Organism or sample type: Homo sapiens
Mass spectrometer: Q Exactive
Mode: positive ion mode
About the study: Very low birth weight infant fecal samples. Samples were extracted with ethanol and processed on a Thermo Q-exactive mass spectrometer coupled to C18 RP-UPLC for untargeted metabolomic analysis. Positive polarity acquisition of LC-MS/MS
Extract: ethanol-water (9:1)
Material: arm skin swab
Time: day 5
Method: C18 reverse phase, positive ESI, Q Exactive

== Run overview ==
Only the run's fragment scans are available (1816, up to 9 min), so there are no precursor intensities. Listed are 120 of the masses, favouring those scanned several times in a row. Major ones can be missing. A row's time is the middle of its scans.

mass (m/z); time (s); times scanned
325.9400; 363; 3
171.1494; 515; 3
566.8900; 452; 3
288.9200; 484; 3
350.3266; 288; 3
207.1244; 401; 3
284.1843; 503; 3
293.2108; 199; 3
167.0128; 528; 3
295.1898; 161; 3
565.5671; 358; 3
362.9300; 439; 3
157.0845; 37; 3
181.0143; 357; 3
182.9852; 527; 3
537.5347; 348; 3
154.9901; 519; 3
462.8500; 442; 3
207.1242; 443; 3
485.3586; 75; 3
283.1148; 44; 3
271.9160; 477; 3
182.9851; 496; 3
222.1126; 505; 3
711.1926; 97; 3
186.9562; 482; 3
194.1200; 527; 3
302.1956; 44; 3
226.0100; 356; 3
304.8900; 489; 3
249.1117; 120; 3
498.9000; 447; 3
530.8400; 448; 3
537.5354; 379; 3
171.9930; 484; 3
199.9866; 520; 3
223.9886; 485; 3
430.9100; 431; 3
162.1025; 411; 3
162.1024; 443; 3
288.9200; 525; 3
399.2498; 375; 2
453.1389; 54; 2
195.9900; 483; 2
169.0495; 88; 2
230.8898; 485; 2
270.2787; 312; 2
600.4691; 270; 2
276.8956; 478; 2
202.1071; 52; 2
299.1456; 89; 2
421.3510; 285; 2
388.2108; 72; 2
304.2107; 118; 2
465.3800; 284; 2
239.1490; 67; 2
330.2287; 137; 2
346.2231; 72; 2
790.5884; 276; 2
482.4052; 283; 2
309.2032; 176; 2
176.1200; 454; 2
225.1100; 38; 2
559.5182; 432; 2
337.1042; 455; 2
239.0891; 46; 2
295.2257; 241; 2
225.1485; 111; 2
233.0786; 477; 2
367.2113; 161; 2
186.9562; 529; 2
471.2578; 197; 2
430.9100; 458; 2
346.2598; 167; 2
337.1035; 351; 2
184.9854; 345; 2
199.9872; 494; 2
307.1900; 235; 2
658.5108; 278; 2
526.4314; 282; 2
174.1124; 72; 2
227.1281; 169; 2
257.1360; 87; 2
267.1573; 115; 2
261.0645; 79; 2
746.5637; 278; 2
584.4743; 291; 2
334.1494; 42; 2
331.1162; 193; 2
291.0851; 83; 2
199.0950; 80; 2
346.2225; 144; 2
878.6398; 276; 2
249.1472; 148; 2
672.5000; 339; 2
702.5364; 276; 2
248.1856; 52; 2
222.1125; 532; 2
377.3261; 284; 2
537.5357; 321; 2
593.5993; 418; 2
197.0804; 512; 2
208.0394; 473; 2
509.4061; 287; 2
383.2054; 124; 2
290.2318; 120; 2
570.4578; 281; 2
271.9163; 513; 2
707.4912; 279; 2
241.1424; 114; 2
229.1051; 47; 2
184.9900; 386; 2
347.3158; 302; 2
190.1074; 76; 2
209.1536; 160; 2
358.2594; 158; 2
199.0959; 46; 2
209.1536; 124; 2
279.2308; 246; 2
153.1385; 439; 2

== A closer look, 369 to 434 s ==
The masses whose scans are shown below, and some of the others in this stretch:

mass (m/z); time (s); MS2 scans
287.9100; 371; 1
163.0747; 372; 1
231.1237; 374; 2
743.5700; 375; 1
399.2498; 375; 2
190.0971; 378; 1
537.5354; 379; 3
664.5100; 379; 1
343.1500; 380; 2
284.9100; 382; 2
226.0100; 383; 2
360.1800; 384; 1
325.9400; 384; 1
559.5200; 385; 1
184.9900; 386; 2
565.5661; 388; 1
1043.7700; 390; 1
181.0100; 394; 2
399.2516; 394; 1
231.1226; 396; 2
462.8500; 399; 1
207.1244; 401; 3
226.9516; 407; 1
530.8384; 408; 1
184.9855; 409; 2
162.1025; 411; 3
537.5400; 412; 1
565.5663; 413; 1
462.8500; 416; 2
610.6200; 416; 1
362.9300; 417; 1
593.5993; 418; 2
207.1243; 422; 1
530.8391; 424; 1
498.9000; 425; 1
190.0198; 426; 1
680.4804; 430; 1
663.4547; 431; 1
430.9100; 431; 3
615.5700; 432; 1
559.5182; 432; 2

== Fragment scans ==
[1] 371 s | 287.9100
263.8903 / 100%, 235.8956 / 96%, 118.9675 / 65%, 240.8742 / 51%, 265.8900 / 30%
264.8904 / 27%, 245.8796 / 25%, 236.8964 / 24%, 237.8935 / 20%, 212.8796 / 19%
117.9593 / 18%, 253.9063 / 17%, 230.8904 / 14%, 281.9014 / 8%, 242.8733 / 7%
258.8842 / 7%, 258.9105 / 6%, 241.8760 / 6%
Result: Reads as inorganic or metal-containing ion. Confidence 0.80.

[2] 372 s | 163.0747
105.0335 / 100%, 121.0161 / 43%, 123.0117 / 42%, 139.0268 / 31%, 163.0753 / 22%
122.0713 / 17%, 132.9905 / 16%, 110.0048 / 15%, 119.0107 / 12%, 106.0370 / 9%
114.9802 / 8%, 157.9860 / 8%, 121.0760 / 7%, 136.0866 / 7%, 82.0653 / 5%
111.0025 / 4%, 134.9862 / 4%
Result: Ion formula C10H11O2+; adduct and structure open.

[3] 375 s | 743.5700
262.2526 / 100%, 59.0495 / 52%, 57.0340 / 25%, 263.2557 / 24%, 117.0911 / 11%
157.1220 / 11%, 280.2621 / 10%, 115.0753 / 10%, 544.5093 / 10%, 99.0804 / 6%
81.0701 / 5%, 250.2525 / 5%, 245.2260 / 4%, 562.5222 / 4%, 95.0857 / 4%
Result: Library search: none. No formula scored well. Small ions: 81.0701 C6H9+, 59.0495 C3H7O+, 57.0340 C3H5O+.

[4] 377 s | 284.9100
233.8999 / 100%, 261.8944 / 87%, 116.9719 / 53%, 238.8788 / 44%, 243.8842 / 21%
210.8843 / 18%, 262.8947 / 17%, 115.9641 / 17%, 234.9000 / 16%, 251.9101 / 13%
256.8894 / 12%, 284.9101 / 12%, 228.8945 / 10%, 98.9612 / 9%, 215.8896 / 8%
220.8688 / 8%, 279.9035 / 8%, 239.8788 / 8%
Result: Reads as inorganic or metal-containing ion. Confidence 0.80.

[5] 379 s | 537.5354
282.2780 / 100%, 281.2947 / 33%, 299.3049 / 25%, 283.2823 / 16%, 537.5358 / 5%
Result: Tentatively N-[2-(hexadecanoylamino)ethyl]hexadecanamide, CCCCCCCCCCCCCCCC(=O)NCCNC(=O)CCCCCCCCCCCCCCC or a related isomer (C34H68N2O2, [M+H]+). Confidence 0.68.
Fragment ions:
537.5358 precursor
299.3049 C18H39N2O+
282.2780 C18H36NO+
281.2947 C18H37N2+

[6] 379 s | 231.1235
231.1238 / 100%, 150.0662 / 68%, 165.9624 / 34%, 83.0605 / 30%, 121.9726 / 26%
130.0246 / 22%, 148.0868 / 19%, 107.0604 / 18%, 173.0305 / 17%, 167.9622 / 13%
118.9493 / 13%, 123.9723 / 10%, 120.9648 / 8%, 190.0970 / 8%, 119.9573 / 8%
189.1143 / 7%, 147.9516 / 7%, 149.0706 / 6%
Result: Ion formula C12H15N4O+; adduct and structure open. A better scan would help confirm this.

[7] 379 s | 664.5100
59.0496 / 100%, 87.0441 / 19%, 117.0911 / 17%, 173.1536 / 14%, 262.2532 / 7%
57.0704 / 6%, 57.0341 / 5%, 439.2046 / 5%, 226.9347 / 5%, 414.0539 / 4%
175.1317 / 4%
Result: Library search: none. Candidate ion formulas, none certain: C46H66NO2+, score 0.10. Small ions: 87.0441 C4H7O2+, 59.0496 C3H7O+, 57.0704 C4H9+, 57.0341 C3H5O+.

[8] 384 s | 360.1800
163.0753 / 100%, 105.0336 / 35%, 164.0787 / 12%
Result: Tentatively Di(propylene glycol) dibenzoate, CC(COCC(C)OC(=O)c1ccccc1)OC(=O)c1ccccc1 (C20H22O5, [M+NH4]+). Confidence 0.63. Likely class: Benzene and substituted derivatives.
Candidates for C20H22O5 [M+NH4]+, with the chance of each:
Di(propylene glycol) dibenzoate, CC(COCC(C)OC(=O)c1ccccc1)OC(=O)c1ccccc1, p=0.63
2-(2-benzoyloxypropoxy)propyl benzoate, CC(COC(=O)c1ccccc1)OCC(C)OC(=O)c1ccccc1, p=0.14
2-(1-benzoyloxypropan-2-yloxy)propyl benzoate, CC(COC(=O)c1ccccc1)OC(C)COC(=O)c1ccccc1, p=0.06
3-(3-benzoyloxypropoxy)propyl benzoate, O=C(OCCCOCCCOC(=O)c1ccccc1)c1ccccc1, p=0.04
something else, p=0.13
Fragment ions:
163.0753 C10H11O2+
105.0336 C7H5O+

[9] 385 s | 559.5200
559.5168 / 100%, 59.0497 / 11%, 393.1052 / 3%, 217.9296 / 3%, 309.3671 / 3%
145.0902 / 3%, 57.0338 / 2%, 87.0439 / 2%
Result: Ion formula probably C36H67N2O2+. A better scan would help confirm this. Confidence 0.70.
Fragment ions:
559.5168 precursor
87.0439 C4H7O2+
59.0497 C3H7O+
57.0338 C3H5O+

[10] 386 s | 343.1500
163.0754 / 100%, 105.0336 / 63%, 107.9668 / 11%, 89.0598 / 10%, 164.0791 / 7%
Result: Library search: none. Candidate ion formulas, none certain: C15H23N2O7+, score 0.39. Small ions: 89.0598 C4H9O2+.

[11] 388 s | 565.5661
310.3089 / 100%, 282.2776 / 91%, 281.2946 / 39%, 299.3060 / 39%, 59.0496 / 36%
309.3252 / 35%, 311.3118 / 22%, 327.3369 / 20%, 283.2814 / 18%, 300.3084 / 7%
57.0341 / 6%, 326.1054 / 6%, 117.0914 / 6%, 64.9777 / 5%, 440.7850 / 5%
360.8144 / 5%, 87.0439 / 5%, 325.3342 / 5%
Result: Likely N-[2-(hexadecanoylamino)ethyl]octadecanamide, CCCCCCCCCCCCCCCCCC(=O)NCCNC(=O)CCCCCCCCCCCCCCC or a close isomer (C36H72N2O2, [M+H]+). Confidence 0.72.
Fragment ions:
327.3369 C20H43N2O+
310.3089 C20H40NO+
309.3252 C20H41N2+
299.3060 C18H39N2O+
282.2776 C18H36NO+
281.2946 C18H37N2+
117.0914 C6H13O2+
87.0439 C4H7O2+
59.0496 C3H7O+
57.0341 C3H5O+

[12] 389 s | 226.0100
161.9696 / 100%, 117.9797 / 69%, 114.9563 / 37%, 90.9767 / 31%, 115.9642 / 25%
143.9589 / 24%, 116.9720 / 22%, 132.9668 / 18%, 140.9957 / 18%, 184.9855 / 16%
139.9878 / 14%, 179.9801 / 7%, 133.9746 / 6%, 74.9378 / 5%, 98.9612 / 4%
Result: Reads as inorganic or metal-containing ion. Confidence 0.80.

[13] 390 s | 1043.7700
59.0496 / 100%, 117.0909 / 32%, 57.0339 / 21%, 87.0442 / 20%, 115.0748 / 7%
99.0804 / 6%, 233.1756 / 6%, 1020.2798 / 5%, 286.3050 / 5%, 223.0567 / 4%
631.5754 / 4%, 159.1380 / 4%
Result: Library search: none. No formula scored well. Small ions: 87.0442 C4H7O2+, 59.0496 C3H7O+, 57.0339 C3H5O+.

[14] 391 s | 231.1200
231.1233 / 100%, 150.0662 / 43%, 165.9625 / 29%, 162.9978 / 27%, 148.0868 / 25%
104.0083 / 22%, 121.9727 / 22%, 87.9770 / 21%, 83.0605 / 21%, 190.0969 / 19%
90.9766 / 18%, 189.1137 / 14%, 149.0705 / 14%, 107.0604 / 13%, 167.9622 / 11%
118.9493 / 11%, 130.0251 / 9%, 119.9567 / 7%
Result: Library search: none. No formula scored well. Small ions: 107.0604 C6H7N2+, 83.0605 C4H7N2+.

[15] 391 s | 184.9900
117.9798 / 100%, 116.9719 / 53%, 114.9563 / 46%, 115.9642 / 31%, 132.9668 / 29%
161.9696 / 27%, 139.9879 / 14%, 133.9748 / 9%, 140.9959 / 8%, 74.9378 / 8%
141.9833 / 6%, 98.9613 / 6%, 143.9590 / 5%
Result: Reads as inorganic or metal-containing ion. Confidence 0.80.

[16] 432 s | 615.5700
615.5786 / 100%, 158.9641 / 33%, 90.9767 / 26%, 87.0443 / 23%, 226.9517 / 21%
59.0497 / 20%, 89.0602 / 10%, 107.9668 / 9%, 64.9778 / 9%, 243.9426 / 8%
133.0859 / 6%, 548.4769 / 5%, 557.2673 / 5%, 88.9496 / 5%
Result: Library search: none. No formula scored well. Small ions: 89.0602 C4H9O2+, 87.0443 C4H7O2+, 59.0497 C3H7O+. Possible markers: 89.0602 (polyethylene glycol unit).

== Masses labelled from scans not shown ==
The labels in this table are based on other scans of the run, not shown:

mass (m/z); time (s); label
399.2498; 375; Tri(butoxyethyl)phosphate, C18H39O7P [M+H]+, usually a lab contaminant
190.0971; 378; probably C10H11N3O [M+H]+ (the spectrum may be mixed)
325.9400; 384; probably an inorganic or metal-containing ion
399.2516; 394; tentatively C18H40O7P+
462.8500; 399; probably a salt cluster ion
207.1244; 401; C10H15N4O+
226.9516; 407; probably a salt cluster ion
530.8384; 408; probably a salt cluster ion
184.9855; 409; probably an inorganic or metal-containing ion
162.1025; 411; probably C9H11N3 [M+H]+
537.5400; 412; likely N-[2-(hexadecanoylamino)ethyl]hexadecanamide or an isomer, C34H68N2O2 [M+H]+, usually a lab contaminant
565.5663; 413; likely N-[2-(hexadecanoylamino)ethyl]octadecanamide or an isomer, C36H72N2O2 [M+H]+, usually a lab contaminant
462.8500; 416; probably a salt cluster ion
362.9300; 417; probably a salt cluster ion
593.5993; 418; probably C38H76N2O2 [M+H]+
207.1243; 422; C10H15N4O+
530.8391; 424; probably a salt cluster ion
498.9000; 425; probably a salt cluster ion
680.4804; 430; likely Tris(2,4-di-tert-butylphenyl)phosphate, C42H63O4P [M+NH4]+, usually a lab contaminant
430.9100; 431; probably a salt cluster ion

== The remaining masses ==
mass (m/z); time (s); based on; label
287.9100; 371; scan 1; probably an inorganic or metal-containing ion
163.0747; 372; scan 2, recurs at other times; probably C10H11O2+ (perhaps background, or a peak's tail)
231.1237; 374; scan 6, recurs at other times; probably C12H15N4O+ (perhaps background, or a peak's tail)
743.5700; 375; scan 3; unknown
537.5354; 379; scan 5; tentatively N-[2-(hexadecanoylamino)ethyl]hexadecanamide or an isomer, C34H68N2O2 [M+H]+, usually a lab contaminant
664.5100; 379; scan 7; unknown
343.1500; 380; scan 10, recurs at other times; unknown (perhaps background, or a peak's tail)
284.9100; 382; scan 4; probably an inorganic or metal-containing ion
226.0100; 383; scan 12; probably an inorganic or metal-containing ion
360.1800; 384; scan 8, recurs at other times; tentatively Di(propylene glycol) dibenzoate, C20H22O5 [M+NH4]+, usually a lab contaminant (perhaps background, or a peak's tail)
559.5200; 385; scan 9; tentatively C36H67N2O2+
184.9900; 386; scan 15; probably an inorganic or metal-containing ion
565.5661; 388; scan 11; likely N-[2-(hexadecanoylamino)ethyl]octadecanamide or an isomer, C36H72N2O2 [M+H]+, usually a lab contaminant
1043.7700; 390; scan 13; unknown
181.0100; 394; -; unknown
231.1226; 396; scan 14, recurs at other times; unknown (perhaps background, or a peak's tail)
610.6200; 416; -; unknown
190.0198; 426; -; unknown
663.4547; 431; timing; probably [M+H]+ of the molecule that gives 680.4804 (likely Tris(2,4-di-tert-butylphenyl)phosphate), usually a lab contaminant
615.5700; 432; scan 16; unknown
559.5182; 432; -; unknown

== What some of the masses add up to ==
- At 430 s, 2 masses probably come from one molecule, likely Tris(2,4-di-tert-butylphenyl)phosphate (C42H63O4P), usually a lab contaminant: 680.4804 [M+NH4]+ and 663.4547 [M+H]+.